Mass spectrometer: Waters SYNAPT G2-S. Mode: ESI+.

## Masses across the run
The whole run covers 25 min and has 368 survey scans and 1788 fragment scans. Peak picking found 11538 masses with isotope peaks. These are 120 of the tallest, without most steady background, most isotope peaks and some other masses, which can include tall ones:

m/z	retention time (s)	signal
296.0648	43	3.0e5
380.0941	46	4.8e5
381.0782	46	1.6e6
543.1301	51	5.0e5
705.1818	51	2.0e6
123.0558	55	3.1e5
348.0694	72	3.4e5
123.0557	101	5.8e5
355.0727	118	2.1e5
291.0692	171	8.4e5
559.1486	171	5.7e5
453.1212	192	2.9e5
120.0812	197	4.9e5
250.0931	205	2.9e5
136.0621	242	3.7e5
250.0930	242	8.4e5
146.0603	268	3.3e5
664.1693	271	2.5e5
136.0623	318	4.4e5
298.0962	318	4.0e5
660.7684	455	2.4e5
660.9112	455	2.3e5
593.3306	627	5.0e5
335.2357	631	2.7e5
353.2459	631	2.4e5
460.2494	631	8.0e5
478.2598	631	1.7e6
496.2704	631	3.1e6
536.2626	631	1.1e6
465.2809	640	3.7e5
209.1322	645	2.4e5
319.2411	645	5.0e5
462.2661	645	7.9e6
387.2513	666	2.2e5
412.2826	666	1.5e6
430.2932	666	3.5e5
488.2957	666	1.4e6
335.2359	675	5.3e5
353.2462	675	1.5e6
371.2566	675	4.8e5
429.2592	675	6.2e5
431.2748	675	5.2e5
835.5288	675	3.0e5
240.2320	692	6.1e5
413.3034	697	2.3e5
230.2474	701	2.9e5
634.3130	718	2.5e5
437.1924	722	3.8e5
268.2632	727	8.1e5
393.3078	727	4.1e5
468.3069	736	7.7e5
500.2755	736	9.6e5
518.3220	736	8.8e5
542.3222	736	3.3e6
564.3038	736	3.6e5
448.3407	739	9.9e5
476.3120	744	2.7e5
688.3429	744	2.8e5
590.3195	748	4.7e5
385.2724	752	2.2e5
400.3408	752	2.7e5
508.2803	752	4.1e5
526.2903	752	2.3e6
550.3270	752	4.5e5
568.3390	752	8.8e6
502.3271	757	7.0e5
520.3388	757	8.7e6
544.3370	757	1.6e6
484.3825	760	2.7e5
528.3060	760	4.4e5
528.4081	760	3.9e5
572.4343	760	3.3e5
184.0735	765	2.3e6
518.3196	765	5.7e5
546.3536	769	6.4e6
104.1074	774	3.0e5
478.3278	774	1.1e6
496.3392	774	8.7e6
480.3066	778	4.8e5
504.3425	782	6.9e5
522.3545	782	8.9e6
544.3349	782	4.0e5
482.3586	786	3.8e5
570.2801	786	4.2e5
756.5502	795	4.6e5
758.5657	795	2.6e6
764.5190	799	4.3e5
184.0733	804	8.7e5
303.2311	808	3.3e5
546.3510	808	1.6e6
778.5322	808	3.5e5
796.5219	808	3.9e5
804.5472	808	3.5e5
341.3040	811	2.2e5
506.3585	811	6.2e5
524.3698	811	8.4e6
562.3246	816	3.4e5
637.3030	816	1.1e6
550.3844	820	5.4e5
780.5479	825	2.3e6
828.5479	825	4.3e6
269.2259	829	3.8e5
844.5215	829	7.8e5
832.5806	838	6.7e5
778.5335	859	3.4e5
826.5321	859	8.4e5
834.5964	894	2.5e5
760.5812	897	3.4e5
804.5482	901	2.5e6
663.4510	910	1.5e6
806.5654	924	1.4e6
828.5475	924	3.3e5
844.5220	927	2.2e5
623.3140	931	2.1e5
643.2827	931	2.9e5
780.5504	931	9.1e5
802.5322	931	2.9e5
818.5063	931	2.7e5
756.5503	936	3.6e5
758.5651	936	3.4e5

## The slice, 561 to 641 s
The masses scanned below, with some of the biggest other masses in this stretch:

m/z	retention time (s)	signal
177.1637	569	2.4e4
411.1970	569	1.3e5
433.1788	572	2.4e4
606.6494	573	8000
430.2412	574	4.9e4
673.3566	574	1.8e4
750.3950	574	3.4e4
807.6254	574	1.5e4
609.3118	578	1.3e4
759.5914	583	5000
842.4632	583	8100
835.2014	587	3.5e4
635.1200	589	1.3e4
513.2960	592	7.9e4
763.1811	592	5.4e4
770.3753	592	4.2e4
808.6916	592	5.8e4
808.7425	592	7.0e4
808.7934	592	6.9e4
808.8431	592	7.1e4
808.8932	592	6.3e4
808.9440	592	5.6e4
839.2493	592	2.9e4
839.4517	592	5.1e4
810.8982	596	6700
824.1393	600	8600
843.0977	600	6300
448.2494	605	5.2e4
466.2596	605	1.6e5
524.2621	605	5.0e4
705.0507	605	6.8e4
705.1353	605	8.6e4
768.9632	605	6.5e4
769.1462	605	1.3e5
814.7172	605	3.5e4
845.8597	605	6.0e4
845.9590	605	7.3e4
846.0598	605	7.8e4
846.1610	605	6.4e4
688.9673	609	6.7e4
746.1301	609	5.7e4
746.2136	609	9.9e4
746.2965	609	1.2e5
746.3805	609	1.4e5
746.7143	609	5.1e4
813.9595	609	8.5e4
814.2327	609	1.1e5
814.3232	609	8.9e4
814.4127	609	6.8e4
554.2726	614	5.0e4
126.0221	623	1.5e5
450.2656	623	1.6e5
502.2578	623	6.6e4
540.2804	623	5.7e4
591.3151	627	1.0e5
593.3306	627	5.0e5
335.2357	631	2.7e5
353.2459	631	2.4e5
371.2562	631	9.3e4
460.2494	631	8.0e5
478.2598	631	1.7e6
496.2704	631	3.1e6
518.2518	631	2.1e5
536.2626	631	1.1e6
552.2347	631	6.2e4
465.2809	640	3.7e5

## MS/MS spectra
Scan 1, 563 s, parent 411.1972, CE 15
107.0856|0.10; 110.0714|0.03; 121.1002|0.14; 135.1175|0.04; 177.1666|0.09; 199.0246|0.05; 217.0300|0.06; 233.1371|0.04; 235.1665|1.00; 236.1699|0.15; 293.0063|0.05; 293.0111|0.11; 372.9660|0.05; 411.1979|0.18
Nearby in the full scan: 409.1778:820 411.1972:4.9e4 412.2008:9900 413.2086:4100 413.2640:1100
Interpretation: Precursor loses C6H8O6 to 235.1665. Low-mass fragments fit 107.0856 C8H11+. No confident formula. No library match.

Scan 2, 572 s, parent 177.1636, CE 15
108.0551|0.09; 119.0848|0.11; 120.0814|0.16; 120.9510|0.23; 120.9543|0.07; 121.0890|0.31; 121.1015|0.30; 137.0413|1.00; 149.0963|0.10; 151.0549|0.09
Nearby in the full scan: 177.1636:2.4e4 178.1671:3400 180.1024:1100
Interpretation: Precursor loses C4H8 to 121.1015. Low-mass fragments fit 121.1015 C9H13+. No confident formula. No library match.

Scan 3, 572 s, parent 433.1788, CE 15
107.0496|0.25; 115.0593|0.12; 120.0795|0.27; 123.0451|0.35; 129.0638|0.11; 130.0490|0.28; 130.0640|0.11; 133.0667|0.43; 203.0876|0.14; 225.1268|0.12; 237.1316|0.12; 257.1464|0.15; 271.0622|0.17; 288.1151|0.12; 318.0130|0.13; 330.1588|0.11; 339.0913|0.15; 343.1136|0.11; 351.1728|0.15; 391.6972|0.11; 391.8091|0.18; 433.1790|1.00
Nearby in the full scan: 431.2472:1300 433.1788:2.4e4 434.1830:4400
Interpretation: Low-mass fragments fit 123.0451 C7H7O2+, 107.0496 C7H7O+. No confident formula. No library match.

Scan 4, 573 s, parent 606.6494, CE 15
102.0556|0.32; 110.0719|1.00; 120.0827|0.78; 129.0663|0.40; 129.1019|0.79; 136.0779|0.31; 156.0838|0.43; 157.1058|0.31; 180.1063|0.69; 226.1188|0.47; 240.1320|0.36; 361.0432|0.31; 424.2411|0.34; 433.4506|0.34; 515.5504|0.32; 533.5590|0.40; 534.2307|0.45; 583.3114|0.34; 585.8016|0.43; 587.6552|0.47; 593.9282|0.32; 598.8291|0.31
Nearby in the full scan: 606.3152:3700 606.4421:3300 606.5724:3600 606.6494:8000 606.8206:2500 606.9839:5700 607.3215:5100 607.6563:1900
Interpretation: Low-mass fragments fit 129.0663 C5H9N2O2+, 102.0556 C4H8NO2+. No confident formula. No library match. The spectrum may be mixed.

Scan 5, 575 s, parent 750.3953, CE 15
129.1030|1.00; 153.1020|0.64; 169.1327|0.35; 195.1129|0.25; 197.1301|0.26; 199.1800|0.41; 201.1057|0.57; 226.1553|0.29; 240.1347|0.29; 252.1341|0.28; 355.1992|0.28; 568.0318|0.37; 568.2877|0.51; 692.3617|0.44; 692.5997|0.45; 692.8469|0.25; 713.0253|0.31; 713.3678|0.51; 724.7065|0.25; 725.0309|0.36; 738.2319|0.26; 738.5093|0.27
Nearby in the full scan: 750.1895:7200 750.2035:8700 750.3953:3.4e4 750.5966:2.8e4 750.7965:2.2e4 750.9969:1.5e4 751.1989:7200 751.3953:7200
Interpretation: Low-mass fragments fit 129.1030 C6H13N2O+. No confident formula. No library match. The spectrum may be mixed.

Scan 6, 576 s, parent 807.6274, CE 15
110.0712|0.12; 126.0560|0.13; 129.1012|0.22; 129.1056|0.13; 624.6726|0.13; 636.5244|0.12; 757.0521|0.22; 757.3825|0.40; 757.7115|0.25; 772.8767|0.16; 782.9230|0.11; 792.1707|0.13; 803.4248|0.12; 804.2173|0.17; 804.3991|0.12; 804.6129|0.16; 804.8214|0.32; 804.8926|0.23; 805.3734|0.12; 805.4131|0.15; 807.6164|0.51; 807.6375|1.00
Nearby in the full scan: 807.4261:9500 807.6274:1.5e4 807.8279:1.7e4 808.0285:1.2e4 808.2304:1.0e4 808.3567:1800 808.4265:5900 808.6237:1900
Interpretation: Low-mass fragments fit 126.0560 C6H8NO2+, 110.0712 C5H8N3+. Possible markers: 110.0712 (histidine immonium). No confident formula. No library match. The spectrum may be mixed.

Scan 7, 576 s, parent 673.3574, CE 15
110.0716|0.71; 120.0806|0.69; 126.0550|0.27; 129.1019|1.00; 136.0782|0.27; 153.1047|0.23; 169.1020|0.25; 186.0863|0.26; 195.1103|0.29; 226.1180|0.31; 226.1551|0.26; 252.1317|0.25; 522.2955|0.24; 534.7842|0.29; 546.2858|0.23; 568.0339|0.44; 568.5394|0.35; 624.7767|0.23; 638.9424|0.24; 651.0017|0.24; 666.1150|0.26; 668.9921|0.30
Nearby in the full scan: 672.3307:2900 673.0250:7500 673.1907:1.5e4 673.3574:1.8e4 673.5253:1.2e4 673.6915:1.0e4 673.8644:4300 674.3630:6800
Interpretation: Low-mass fragments fit 169.1020 C13H13+, 120.0806 C8H10N+, 110.0716 C5H8N3+. Possible markers: 120.0806 (phenylalanine immonium), 110.0716 (histidine immonium). No confident formula. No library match. The spectrum may be mixed.

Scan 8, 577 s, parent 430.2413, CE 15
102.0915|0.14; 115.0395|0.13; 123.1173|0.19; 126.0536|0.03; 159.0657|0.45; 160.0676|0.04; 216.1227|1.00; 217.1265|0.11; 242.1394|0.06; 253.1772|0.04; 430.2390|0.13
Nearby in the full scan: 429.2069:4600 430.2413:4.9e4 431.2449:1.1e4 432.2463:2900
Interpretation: [M+H]+ of C21H35NO8; a weak lead is COC(=O)CCC(=O)OCCN1C(C)(C)CC(OC(=O)CCC(=O)OC)CC1(C)C or something close to it. Estimated probability 0.53.
Possible structures for C21H35NO8 [M+H]+ (probability): COC(=O)CCC(=O)OCCN1C(C)(C)CC(OC(=O)CCC(=O)OC)CC1(C)C 45%; not listed 55%
Peak formulas, by exact mass: 102.0915 = C5H12NO+; 115.0395 = C5H7O3+; 123.1173 = C9H15+; 159.0657 = C7H11O4+; 216.1227 = C10H18NO4+; 242.1394 = C12H20NO4+

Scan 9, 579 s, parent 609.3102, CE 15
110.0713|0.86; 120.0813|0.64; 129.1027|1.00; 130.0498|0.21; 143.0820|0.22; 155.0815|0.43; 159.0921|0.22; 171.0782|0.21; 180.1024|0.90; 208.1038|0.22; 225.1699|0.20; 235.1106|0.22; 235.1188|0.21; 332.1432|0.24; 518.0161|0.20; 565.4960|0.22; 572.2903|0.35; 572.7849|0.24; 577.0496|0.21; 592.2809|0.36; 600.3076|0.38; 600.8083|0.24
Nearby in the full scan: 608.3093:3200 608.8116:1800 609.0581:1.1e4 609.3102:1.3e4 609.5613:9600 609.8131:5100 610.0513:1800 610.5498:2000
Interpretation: Low-mass fragments fit 159.0921 C10H11N2+, 143.0820 C6H11N2O2+, 130.0498 C5H8NO3+, 129.1027 C6H13N2O+, 120.0813 C8H10N+, 110.0713 C5H8N3+. Possible markers: 159.0921 (tryptophan immonium), 120.0813 (phenylalanine immonium), 110.0713 (histidine immonium). No confident formula. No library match. The spectrum may be mixed.

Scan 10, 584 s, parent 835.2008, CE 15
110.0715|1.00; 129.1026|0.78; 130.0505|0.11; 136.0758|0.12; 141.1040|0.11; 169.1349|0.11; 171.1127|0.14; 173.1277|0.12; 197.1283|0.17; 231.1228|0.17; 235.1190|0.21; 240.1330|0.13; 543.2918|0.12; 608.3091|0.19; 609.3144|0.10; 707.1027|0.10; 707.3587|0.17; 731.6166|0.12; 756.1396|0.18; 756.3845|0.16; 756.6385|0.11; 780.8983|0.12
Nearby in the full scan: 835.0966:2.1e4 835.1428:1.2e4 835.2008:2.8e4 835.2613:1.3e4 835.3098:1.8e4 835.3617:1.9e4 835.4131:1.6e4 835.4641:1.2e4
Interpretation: Low-mass fragments fit 136.0758 C8H10NO+, 130.0505 C5H8NO3+, 129.1026 C6H13N2O+, 110.0715 C5H8N3+. Possible markers: 110.0715 (histidine immonium). No confident formula. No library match. The spectrum may be mixed.

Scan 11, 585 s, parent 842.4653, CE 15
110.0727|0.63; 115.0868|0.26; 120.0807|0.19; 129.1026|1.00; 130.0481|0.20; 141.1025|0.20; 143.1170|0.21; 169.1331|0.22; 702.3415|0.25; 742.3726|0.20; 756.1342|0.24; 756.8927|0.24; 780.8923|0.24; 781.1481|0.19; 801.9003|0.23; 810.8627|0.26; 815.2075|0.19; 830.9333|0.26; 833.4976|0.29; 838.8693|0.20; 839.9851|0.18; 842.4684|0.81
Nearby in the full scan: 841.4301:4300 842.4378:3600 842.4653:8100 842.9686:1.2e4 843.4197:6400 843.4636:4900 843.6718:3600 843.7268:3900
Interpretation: Low-mass fragments fit 141.1025 C7H13N2O+, 129.1026 C6H13N2O+, 120.0807 C8H10N+, 115.0868 C5H11N2O+. Possible markers: 120.0807 (phenylalanine immonium). No confident formula. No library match. The spectrum may be mixed.

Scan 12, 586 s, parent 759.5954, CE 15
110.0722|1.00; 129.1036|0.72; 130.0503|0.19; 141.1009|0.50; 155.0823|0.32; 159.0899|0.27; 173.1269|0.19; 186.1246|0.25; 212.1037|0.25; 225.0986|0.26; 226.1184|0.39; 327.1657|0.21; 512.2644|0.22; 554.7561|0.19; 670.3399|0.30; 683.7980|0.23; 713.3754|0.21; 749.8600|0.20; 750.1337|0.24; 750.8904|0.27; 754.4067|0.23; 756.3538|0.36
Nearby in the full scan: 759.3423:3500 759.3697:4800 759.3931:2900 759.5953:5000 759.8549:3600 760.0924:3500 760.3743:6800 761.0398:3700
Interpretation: Low-mass fragments fit 155.0823 C7H11N2O2+, 130.0503 C5H8NO3+. No confident formula. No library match. The spectrum may be mixed.

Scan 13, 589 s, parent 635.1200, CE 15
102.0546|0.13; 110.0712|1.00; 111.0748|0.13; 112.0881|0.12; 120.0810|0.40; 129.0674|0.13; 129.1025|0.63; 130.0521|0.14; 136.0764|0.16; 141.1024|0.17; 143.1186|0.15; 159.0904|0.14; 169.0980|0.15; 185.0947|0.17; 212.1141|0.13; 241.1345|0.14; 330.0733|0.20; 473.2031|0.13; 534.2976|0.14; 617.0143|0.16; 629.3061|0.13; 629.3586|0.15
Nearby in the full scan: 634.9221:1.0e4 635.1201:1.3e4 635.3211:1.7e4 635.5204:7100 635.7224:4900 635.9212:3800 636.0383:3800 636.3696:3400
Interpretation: Low-mass fragments fit 143.1186 C7H15N2O+, 141.1024 C7H13N2O+, 136.0764 C8H10NO+, 129.1025 C6H13N2O+, 120.0810 C8H10N+, 110.0712 C5H8N3+, 102.0546 C4H8NO2+. Possible markers: 136.0764 (tyrosine immonium), 120.0810 (phenylalanine immonium), 110.0712 (histidine immonium). No confident formula. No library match. The spectrum may be mixed.

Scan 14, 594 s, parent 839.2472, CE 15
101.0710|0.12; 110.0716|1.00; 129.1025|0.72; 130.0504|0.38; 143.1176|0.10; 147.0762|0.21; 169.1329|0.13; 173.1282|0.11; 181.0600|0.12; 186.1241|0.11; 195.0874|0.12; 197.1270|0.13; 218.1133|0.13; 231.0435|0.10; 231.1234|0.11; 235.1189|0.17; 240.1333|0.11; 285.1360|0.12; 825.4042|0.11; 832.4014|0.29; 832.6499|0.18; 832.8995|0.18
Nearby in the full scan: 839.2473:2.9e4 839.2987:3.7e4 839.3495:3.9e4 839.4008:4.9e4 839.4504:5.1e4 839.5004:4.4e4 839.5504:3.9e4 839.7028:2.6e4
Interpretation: Low-mass fragments fit 147.0762 C5H11N2O3+, 130.0504 C5H8NO3+, 129.1025 C6H13N2O+, 110.0716 C5H8N3+, 101.0710 C4H9N2O+. Possible markers: 110.0716 (histidine immonium). No confident formula. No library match. The spectrum may be mixed.

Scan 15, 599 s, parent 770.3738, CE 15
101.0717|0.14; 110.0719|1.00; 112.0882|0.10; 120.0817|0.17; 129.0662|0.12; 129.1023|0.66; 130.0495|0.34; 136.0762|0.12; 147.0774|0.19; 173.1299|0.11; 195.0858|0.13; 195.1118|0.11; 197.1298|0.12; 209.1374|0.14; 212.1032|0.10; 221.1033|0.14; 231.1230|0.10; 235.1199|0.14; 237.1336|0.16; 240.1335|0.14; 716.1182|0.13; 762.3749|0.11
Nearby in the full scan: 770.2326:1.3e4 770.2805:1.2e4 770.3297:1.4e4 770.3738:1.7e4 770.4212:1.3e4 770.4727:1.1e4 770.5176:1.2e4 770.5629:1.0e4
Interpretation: Low-mass fragments fit 136.0762 C8H10NO+, 130.0495 C5H8NO3+, 129.0662 C5H9N2O2+, 120.0817 C8H10N+, 101.0717 C4H9N2O+. Possible markers: 120.0817 (phenylalanine immonium). No confident formula. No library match. The spectrum may be mixed.

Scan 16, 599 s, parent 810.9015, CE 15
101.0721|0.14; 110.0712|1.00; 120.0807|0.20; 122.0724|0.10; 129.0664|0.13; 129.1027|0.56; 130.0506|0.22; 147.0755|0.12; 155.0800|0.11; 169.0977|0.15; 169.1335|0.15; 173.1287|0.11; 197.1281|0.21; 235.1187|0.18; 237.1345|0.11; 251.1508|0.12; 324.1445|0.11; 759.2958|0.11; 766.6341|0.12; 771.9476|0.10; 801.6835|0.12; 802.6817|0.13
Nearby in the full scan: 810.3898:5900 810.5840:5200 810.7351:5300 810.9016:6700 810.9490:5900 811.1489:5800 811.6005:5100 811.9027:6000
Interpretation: Low-mass fragments fit 169.0977 C8H13N2O2+, 130.0506 C5H8NO3+, 129.1027 C6H13N2O+, 129.0664 C5H9N2O2+, 120.0807 C8H10N+, 110.0712 C5H8N3+. Possible markers: 120.0807 (phenylalanine immonium), 110.0712 (histidine immonium). No confident formula. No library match. The spectrum may be mixed.

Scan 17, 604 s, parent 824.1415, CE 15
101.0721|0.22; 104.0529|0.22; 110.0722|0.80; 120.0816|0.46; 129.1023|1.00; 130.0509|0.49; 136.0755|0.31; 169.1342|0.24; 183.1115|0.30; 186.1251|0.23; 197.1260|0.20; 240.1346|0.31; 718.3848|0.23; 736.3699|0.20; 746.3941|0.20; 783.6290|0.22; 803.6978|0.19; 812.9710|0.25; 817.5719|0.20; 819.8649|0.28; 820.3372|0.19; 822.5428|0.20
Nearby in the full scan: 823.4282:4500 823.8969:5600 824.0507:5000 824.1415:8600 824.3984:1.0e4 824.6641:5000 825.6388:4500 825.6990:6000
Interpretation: Low-mass fragments fit 169.1342 C9H17N2O+, 130.0509 C5H8NO3+, 120.0816 C8H10N+. Possible markers: 120.0816 (phenylalanine immonium). No confident formula. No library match. The spectrum may be mixed.

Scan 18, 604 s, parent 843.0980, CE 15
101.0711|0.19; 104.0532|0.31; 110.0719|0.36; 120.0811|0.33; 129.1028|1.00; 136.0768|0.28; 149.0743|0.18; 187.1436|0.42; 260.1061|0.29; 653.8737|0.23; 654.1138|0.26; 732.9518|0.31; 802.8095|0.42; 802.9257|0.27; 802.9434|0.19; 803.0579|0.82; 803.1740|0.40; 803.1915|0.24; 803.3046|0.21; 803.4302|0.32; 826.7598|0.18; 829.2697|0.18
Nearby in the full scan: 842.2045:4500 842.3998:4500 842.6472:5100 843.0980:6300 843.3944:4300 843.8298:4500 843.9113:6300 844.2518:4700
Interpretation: Low-mass fragments fit 129.1028 C6H13N2O+, 120.0811 C8H10N+, 101.0711 C4H9N2O+. Possible markers: 120.0811 (phenylalanine immonium). No confident formula. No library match. The spectrum may be mixed.

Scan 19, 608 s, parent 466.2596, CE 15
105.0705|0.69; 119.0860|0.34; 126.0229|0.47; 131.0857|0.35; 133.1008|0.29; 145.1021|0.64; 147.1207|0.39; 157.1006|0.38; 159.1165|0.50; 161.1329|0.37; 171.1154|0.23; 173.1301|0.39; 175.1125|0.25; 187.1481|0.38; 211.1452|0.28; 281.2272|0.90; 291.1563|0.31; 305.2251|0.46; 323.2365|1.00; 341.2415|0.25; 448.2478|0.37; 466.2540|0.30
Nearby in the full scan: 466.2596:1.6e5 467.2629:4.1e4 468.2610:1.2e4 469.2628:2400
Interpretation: Ion formula C25H40NO5S+; adduct and structure open. Estimated probability 0.98. Likely class: Steroids and steroid derivatives.
Peak formulas, by exact mass: 105.0705 = C8H9+; 119.0860 = C9H11+; 126.0229 = C2H8NO3S+; 131.0857 = C10H11+; 133.1008 = C10H13+; 145.1021 = C11H13+; 147.1207 = C8H19S+; 157.1006 = C12H13+; 159.1165 = C12H15+; 161.1329 = C12H17+; 175.1125 = C12H15O+; 187.1481 = C14H19+; 281.2272 = C21H29+; 323.2365 = C23H31O+

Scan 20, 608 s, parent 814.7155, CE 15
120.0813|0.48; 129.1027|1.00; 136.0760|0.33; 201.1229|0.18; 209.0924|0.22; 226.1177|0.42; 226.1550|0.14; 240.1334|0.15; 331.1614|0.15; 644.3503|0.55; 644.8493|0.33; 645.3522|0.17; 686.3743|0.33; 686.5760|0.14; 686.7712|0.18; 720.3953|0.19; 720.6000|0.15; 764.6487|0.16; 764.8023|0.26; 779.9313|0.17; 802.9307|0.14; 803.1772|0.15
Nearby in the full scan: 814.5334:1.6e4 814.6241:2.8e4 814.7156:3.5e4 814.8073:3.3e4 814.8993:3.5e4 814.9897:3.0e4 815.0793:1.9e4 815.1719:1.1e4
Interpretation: Low-mass fragments fit 136.0760 C8H10NO+, 129.1027 C6H13N2O+, 120.0813 C8H10N+. Possible markers: 136.0760 (tyrosine immonium), 120.0813 (phenylalanine immonium). No confident formula. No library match. The spectrum may be mixed.

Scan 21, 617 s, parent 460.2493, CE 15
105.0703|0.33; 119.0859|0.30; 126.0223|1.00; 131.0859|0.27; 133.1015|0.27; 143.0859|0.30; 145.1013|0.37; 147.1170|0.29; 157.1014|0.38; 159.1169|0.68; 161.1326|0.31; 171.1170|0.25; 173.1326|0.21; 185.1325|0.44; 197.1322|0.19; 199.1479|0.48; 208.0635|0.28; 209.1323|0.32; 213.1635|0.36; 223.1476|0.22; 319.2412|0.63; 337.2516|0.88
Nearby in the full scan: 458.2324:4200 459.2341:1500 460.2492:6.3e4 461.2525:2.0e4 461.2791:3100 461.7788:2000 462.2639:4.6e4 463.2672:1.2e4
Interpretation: Low-mass fragments fit 173.1326 C13H17+, 171.1170 C13H15+, 161.1326 C12H17+, 159.1169 C12H15+, 157.1014 C12H13+, 147.1170 C11H15+, 145.1013 C11H13+, 143.0859 C11H11+, 133.1015 C10H13+, 131.0859 C10H11+, 119.0859 C9H11+, 105.0703 C8H9+. No confident formula. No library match.

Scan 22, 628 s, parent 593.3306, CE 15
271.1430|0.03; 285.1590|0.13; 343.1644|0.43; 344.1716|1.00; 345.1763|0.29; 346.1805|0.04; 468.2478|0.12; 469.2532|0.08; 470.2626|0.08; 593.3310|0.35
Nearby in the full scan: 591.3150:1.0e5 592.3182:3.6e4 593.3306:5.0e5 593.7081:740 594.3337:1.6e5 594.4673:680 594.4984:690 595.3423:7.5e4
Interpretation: Ion C33H45N4O6+, likely [M+H]+ of C33H44N4O6; structure open.

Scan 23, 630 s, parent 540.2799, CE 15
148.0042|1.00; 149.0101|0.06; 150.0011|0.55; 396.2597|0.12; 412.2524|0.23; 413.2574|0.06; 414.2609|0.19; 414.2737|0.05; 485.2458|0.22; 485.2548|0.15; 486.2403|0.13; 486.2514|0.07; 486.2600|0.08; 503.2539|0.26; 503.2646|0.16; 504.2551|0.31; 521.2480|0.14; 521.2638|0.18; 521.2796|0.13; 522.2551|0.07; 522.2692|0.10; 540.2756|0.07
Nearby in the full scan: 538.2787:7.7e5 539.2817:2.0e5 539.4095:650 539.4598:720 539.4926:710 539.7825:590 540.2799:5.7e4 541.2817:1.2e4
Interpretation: No confident formula. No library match.

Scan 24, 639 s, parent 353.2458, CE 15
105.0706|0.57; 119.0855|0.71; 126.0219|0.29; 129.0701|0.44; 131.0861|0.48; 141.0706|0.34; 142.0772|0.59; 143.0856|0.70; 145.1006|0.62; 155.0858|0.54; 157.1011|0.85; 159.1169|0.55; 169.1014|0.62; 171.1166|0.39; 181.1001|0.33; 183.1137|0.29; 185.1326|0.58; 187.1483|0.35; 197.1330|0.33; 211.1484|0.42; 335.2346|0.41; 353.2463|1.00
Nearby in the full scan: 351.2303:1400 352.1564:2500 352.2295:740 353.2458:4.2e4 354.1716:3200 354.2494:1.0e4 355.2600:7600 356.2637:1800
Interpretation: Ion formula C24H33O2+; adduct and structure open. Estimated probability 0.95.
Peak formulas, by exact mass: 105.0706 = C8H9+; 119.0855 = C9H11+; 129.0701 = C10H9+; 131.0861 = C10H11+; 141.0706 = C11H9+; 142.0772 = C11H10+•; 143.0856 = C11H11+; 145.1006 = C11H13+; 155.0858 = C12H11+; 157.1011 = C12H13+; 159.1169 = C12H15+; 169.1014 = C13H13+; 171.1166 = C13H15+; 185.1326 = C14H17+; 187.1483 = C14H19+; 197.1330 = C15H17+; 211.1484 = C16H19+; 353.2463 = C24H33O2+ (precursor)

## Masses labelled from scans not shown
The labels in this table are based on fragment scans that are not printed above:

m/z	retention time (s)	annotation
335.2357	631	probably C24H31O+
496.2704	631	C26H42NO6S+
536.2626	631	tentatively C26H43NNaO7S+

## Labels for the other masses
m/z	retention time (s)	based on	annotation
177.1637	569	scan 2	unassigned
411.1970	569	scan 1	unassigned
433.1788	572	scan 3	unassigned
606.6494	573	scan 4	unassigned
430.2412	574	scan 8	tentatively COC(=O)CCC(=O)OCCN1C(C)(C)CC(OC(=O)CCC(=O)OC)CC1(C)C or an isomer, C21H35NO8 [M+H]+, usually a lab contaminant
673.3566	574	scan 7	unassigned
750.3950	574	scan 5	unassigned
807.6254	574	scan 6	unassigned
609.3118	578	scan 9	unassigned
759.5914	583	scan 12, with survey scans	probably an isotope peak of 759.2454
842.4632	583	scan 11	unassigned
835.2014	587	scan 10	unassigned
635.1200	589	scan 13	unassigned
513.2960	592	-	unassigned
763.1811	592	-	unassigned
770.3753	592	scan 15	unassigned
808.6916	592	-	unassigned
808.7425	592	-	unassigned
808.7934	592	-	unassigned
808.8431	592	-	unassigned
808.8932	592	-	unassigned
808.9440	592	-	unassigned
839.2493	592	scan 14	unassigned
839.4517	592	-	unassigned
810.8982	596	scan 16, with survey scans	probably an isotope peak of 808.8932
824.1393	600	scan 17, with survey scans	probably an isotope peak of 823.8116
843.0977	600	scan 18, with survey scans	probably an isotope peak of 842.1023
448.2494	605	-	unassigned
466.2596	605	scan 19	C25H40NO5S+
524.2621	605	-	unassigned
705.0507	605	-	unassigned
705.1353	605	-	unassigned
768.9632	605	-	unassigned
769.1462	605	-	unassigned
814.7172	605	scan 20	unassigned
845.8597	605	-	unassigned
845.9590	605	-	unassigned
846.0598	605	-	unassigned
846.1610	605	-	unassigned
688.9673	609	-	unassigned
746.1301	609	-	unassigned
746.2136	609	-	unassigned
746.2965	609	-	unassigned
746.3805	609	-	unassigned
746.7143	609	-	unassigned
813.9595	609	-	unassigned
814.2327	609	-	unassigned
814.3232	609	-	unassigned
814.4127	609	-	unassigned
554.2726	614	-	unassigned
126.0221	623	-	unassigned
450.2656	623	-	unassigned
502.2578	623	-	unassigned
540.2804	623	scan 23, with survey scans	probably an isotope peak of 538.2789
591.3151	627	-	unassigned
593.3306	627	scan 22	probably C33H44N4O6 [M+H]+
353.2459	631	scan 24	C24H33O2+
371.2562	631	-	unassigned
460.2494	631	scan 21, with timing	probably [M+H-2H2O]+ of the molecule that gives 496.2704 (C26H41NO6S)
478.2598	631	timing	probably [M+H-H2O]+ of the molecule that gives 496.2704 (C26H41NO6S)
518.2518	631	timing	probably [M+Na]+ of the molecule that gives 496.2704 (C26H41NO6S)
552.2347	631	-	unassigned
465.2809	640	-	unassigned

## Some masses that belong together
- At 631 s, 4 masses probably come from one molecule, C26H41NO6S: 496.2704 [M+H]+, 518.2518 [M+Na]+, 478.2598 [M+H-H2O]+ and 460.2494 [M+H-2H2O]+.